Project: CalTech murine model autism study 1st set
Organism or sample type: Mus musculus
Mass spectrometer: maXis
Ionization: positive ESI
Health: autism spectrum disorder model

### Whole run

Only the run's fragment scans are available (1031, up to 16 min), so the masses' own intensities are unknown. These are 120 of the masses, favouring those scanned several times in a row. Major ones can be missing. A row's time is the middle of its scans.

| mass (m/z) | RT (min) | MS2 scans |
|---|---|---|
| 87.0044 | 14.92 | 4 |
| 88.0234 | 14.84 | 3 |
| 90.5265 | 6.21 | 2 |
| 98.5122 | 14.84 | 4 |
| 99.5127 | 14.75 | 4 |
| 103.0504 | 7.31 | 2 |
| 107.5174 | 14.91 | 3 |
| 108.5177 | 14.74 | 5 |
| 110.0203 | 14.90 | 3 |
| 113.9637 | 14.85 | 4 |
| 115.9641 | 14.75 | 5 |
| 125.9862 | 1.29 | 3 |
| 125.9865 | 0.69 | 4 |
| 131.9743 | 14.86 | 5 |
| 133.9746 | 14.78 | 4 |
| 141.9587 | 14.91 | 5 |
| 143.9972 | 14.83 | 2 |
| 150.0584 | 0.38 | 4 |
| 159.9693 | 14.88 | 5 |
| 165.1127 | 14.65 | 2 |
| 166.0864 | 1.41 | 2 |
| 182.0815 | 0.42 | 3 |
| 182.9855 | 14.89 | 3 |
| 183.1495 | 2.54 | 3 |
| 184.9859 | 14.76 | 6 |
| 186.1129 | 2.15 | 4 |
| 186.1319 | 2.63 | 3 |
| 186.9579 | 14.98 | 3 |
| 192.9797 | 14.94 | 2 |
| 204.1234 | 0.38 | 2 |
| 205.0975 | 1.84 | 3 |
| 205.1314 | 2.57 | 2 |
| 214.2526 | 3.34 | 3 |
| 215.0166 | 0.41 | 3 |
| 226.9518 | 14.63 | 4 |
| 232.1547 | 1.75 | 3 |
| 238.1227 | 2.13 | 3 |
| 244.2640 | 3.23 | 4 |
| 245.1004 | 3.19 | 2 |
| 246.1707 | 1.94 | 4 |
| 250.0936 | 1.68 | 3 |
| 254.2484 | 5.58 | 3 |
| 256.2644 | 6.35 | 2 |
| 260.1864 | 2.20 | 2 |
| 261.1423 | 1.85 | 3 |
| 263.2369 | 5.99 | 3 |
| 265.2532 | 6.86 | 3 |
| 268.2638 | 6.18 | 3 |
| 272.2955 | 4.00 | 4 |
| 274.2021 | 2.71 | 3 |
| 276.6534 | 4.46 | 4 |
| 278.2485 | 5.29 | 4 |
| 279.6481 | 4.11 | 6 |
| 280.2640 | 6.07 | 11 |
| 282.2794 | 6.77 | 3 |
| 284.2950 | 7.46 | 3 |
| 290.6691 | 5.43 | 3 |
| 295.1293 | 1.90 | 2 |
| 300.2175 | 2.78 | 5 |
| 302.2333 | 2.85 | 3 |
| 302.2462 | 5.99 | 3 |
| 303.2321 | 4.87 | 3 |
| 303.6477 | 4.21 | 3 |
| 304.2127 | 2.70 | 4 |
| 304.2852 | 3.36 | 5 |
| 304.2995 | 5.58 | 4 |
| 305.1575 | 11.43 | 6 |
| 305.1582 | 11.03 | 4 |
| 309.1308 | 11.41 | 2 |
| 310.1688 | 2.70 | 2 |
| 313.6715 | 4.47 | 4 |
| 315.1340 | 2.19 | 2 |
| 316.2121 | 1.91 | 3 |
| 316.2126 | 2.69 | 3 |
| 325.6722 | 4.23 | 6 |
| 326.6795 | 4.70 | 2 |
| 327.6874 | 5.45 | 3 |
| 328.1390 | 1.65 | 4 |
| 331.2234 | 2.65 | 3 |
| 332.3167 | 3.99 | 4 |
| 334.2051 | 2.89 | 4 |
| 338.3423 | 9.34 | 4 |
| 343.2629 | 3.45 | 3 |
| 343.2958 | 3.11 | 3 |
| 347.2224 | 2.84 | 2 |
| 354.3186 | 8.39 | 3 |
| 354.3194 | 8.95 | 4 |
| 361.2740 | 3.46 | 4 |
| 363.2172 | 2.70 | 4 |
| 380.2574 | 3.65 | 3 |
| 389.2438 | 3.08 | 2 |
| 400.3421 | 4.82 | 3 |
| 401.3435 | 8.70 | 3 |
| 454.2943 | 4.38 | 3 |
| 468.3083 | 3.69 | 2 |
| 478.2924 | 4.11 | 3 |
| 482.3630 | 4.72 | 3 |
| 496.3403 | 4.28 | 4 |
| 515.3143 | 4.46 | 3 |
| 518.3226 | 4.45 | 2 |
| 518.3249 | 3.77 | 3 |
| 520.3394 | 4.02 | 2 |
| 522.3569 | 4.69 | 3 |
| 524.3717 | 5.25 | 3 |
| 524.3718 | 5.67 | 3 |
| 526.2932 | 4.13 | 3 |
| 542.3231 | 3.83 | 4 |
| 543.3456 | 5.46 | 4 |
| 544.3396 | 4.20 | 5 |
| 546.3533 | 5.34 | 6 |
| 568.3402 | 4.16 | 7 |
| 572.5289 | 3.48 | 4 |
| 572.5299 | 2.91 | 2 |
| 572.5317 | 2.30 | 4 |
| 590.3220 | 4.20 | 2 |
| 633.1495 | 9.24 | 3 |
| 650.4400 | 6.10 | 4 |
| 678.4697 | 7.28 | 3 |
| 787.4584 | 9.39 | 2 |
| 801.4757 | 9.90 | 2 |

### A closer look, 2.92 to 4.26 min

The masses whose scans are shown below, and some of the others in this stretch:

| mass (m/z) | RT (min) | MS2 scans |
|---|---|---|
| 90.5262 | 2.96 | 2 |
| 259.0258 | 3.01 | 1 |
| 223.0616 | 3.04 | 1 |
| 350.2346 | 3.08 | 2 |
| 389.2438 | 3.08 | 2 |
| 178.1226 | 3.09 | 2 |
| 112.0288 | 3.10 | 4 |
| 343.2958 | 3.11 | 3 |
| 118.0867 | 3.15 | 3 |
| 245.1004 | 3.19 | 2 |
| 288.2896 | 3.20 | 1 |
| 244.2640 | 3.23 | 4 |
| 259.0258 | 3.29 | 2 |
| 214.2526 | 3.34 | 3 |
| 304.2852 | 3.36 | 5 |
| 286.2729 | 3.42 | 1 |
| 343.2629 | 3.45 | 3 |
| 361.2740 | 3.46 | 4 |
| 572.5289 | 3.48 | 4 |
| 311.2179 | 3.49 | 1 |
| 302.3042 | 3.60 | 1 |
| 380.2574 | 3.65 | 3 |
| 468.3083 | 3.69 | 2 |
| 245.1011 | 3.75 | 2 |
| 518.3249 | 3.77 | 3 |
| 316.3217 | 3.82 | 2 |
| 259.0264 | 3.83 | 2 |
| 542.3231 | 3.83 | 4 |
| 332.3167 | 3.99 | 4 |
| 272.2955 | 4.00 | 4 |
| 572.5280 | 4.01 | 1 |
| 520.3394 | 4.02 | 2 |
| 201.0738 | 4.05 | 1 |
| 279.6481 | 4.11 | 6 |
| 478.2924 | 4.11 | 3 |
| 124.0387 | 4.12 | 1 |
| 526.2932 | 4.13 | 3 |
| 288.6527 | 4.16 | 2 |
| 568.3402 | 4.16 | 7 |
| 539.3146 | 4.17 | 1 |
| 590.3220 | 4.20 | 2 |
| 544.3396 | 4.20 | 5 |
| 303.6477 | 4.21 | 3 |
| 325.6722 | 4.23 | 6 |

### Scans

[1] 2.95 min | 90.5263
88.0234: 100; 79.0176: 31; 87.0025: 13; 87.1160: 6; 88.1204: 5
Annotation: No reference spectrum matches. No confident formula.

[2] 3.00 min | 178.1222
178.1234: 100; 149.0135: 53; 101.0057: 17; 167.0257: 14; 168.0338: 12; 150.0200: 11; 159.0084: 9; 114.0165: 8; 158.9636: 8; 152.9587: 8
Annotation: Ion formula C11H16NO+; adduct and structure open. A better scan would help confirm this.

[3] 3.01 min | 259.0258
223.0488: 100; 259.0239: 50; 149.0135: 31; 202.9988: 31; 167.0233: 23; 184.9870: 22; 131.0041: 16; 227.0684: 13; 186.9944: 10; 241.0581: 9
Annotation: Likely iron adduct ion: FeC9H15O5+. A better scan would help confirm this.

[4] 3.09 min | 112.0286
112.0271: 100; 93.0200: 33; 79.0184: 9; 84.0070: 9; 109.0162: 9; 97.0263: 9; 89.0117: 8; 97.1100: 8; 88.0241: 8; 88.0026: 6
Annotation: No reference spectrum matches. No confident formula.

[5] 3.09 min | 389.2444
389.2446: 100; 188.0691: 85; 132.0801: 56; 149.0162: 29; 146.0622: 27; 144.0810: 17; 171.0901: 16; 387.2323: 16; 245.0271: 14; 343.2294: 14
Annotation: C22H33N2O4+; most likely C22H32N2O4 as [M+H]+. No structure assigned.

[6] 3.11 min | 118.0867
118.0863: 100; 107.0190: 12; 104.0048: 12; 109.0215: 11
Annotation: Tentative composition C5H12NO2+.

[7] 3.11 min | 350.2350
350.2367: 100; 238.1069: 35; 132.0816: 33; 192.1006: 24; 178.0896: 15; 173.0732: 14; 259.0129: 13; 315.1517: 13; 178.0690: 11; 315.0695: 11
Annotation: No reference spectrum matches. No confident formula. Low-mass fragments fit 132.0816 C9H10N+.

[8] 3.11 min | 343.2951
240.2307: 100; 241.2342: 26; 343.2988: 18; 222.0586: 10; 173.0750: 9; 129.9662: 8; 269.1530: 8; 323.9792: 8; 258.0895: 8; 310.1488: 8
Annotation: Tentative composition C19H39N2O3+. Class: Carboxylic acids and derivatives.
Assigned peaks:
343.2988 = C19H39N2O3+ (precursor)
240.2307 = C15H30NO+

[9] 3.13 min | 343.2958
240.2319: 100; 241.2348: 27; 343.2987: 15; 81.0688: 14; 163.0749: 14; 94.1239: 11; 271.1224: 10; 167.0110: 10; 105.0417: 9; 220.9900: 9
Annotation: Tentative composition C19H39N2O3+. Class: Carboxylic acids and derivatives.
Assigned peaks:
343.2987 = C19H39N2O3+ (precursor)
240.2319 = C15H30NO+
163.0749 = C10H11O2+
81.0688 = C6H9+

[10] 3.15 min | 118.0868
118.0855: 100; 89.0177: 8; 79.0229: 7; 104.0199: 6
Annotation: Tentative composition C5H12NO2+.

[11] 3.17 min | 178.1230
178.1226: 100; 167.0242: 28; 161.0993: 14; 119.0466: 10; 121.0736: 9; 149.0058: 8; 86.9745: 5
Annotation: Ion formula C11H16NO+; adduct and structure open. A better scan would help confirm this.

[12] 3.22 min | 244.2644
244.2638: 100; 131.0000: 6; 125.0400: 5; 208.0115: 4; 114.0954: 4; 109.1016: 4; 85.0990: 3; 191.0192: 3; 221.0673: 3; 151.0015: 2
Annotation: Tentative composition C15H34NO+. A better scan would help confirm this.

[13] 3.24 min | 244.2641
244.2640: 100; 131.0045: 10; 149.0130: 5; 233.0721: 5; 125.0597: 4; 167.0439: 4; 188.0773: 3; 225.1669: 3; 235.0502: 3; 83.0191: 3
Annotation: Tentative composition C15H34NO+. A better scan would help confirm this.

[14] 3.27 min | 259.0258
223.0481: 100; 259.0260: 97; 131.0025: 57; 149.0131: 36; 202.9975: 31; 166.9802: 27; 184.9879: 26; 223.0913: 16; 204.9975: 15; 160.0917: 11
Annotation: Likely iron adduct ion: FeC9H15O5+.

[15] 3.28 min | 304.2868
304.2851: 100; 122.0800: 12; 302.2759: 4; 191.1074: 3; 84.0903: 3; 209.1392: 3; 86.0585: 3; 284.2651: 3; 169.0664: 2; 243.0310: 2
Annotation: Tentative composition C17H38NO3+. A better scan would help confirm this.

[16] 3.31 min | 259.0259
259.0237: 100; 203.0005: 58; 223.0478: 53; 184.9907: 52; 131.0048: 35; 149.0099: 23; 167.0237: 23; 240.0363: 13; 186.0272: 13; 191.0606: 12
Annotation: Likely iron adduct ion: FeC9H15O5+. A better scan would help confirm this.

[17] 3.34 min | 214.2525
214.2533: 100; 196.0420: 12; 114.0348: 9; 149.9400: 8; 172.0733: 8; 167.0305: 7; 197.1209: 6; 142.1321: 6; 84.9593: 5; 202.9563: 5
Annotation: Tentative composition C14H32N+.

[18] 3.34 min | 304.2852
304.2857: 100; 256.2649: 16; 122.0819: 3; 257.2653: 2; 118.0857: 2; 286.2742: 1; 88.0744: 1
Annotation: [M+H]+ of C17H37NO3; a weak lead is N,N-bis(2-hydroxyethyl)tridecan-1-amine oxide, CCCCCCCCCCCCC[N+]([O-])(CCO)CCO or something close to it.
Candidates for C17H37NO3 [M+H]+, with the chance of each:
0.43 N,N-bis(2-hydroxyethyl)tridecan-1-amine oxide, CCCCCCCCCCCCC[N+]([O-])(CCO)CCO
0.57 other
Assigned peaks:
304.2857 = C17H38NO3+ (precursor)
286.2742 = C17H36NO2+ loss of H2O
256.2649 = C16H34NO+ loss of CH4O2
122.0819 = C4H12NO3+
118.0857 = C5H12NO2+

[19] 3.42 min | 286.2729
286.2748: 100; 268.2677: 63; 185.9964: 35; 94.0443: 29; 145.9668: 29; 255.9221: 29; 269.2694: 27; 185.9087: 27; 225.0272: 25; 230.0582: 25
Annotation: Tentative composition C17H36NO2+. Much of the strong signal is not assigned to this ion.

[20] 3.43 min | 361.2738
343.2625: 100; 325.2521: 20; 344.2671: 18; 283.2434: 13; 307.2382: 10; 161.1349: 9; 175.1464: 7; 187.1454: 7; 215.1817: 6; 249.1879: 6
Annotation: C23H37O3+; most likely C23H36O3 as [M+H]+. No structure assigned.
Assigned peaks:
343.2625 = C23H35O2+ loss of H2O
325.2521 = C23H33O+ loss of 2 H2O
283.2434 = C21H31+ loss of C2H6O3

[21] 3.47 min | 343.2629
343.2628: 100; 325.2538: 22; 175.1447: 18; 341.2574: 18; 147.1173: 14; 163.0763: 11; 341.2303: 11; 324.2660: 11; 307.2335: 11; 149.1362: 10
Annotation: Tentative composition C23H35O2+.

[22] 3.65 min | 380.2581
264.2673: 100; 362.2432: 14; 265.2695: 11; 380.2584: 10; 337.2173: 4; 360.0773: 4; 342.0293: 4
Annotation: Ion formula C18H39NO5P+; adduct and structure open.

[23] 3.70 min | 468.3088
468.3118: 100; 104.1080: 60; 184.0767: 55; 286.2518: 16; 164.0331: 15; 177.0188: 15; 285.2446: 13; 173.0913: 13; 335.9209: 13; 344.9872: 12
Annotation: Ion formula C22H47NO7P+; adduct and structure open.

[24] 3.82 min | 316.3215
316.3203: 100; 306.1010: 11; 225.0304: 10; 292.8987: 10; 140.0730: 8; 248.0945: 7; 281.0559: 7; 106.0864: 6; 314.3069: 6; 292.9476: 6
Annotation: Tentative composition C19H42NO2+. A better scan would help confirm this.

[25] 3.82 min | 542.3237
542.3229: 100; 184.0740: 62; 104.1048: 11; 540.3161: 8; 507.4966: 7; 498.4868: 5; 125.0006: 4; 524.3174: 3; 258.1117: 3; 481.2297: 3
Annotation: Probably LPC 20:5, C28H48NO7P, as [M+H]+.
Assigned peaks:
542.3229 = C28H49NO7P+ (precursor)
524.3174 = C28H47NO6P+ loss of H2O
184.0740 = C5H15NO4P+
125.0006 = C2H6O4P+

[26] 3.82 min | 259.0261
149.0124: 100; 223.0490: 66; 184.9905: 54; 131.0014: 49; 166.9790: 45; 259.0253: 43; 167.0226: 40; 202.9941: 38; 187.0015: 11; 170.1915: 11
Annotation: Reads as metal adduct ion.

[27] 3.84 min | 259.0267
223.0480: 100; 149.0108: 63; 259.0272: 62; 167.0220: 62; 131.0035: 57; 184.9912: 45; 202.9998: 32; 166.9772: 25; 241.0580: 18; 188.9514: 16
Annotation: Reads as metal adduct ion.

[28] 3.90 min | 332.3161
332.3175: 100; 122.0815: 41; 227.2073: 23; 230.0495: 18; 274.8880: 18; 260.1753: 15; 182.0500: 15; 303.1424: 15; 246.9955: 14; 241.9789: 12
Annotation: Tentative composition C19H42NO3+. A better scan would help confirm this. Much of the strong signal is not assigned to this ion.

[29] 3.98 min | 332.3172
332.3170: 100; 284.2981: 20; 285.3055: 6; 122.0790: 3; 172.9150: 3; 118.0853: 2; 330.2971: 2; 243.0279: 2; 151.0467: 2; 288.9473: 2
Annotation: Tentative composition C19H42NO3+. A better scan would help confirm this.

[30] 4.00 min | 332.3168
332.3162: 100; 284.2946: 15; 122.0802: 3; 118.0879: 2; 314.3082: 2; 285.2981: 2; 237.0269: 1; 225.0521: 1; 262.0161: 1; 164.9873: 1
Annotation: Tentative composition C19H42NO3+.
Assigned peaks:
332.3162 = C19H42NO3+ (precursor)
284.2946 = C18H38NO+ loss of CH4O2
122.0802 = C4H12NO3+

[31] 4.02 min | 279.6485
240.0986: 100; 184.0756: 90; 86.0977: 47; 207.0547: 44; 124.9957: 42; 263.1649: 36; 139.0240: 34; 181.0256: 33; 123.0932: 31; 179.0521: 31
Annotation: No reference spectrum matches. No confident formula.

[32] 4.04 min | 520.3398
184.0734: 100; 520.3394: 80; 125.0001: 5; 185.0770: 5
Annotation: Probably LPC 18:2, C26H50NO7P, as [M+H]+.
Assigned peaks:
520.3394 = C26H51NO7P+ (precursor)
184.0734 = C5H15NO4P+
125.0001 = C2H6O4P+

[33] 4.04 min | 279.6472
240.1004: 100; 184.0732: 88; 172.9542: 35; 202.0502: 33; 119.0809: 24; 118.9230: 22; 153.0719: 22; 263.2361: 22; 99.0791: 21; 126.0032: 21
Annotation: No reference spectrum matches. No confident formula.

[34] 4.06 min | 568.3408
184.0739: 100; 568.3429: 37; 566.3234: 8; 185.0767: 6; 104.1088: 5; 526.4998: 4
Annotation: Tentatively the lipid LPC 22:6 (C30H50NO7P, [M+H]+).
Assigned peaks:
568.3429 = C30H51NO7P+ (precursor)
184.0739 = C5H15NO4P+

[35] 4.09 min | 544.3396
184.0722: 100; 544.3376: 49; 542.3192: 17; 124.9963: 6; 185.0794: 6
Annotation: Tentatively the lipid LPC 20:4 (C28H50NO7P, [M+H]+). A better scan would help confirm this.
Assigned peaks:
544.3376 = C28H51NO7P+ (precursor)
184.0722 = C5H15NO4P+

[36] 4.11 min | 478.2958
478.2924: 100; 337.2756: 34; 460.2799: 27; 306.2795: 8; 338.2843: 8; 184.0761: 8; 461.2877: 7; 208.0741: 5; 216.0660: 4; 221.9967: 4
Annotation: Tentative composition C23H45NO7P+. A better scan would help confirm this.
Assigned peaks:
478.2924 = C23H45NO7P+ (precursor)
460.2799 = C23H43NO6P+ loss of H2O
338.2843 = C17H41NO3P+
337.2756 = C21H37O3+
306.2795 = C20H36NO+
216.0660 = C12H10NO3+
208.0741 = C7H15NO4P+
184.0761 = C12H10NO+

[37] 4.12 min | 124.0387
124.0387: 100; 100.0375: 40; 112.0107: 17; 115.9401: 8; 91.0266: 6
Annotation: Tentative composition C6H6NO2+.

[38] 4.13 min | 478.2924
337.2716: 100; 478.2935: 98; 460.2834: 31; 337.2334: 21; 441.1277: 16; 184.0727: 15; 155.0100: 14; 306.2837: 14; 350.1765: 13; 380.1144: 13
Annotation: Tentative composition C23H45NO7P+.

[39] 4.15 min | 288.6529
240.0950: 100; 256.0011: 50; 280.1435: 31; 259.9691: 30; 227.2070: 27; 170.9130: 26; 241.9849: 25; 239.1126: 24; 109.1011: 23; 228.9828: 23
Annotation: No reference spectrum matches. No confident formula.

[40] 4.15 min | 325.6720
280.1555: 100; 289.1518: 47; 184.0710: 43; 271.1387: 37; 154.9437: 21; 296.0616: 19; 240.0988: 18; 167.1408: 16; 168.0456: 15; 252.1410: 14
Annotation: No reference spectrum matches. No confident formula.

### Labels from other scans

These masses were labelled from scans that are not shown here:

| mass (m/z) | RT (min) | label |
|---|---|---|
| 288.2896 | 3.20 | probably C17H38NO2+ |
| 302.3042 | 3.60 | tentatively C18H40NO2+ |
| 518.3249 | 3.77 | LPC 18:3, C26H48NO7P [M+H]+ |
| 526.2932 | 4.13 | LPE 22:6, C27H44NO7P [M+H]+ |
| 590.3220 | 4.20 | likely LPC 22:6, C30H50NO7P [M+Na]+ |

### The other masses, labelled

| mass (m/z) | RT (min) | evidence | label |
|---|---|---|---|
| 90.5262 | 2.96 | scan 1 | unlabelled |
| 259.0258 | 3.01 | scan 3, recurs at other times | probably an iron adduct ion (perhaps background, or a peak's tail) |
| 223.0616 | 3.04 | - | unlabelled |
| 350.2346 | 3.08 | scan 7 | unlabelled |
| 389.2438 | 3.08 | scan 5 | probably C22H32N2O4 [M+H]+ |
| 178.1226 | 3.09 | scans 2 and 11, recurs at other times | probably C11H16NO+ (perhaps background, or a peak's tail) |
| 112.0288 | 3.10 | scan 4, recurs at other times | unlabelled (perhaps background, or a peak's tail) |
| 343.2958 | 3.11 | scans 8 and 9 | tentatively C19H39N2O3+ |
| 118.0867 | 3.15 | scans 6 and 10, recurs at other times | tentatively C5H12NO2+ (perhaps background, or a peak's tail) |
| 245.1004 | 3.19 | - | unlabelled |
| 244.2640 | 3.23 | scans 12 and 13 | tentatively C15H34NO+ |
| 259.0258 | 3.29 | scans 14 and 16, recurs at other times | probably an iron adduct ion (perhaps background, or a peak's tail) |
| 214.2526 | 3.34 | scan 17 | tentatively C14H32N+ |
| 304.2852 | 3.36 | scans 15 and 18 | tentatively N,N-bis(2-hydroxyethyl)tridecan-1-amine oxide or an isomer, C17H37NO3 [M+H]+, usually a lab contaminant |
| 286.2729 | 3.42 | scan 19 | tentatively C17H36NO2+ (the spectrum may be mixed) |
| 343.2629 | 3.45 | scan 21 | tentatively C23H35O2+ |
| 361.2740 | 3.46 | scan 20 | probably C23H36O3 [M+H]+ |
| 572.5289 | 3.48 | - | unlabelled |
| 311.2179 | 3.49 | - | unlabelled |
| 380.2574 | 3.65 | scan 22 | probably C18H39NO5P+ |
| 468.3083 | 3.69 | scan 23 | probably C22H47NO7P+ |
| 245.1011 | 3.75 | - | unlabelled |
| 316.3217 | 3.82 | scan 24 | tentatively C19H42NO2+ |
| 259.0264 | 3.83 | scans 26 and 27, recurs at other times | probably a metal adduct ion (perhaps background, or a peak's tail) |
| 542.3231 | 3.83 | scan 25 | likely LPC 20:5, C28H48NO7P [M+H]+ |
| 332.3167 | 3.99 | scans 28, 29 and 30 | tentatively C19H42NO3+ (the spectrum may be mixed) |
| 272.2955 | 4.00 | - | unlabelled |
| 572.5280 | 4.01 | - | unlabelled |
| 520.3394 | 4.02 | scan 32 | likely LPC 18:2, C26H50NO7P [M+H]+ |
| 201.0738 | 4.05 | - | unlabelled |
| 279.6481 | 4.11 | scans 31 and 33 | unlabelled |
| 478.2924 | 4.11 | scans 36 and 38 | tentatively C23H45NO7P+ |
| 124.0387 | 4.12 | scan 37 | tentatively C6H6NO2+ |
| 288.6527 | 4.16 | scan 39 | unlabelled |
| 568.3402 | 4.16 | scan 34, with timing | probably [M+H]+ of the molecule that gives 590.3220 (likely LPC 22:6) |
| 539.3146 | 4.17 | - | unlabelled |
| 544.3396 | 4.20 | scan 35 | tentatively LPC 20:4, C28H50NO7P [M+H]+ |
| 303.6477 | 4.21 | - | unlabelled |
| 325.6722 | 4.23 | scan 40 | unlabelled |

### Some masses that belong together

- At 4.20 min, 2 masses probably come from one molecule, likely LPC 22:6 (C30H50NO7P): 590.3220 [M+Na]+ and 568.3402 [M+H]+.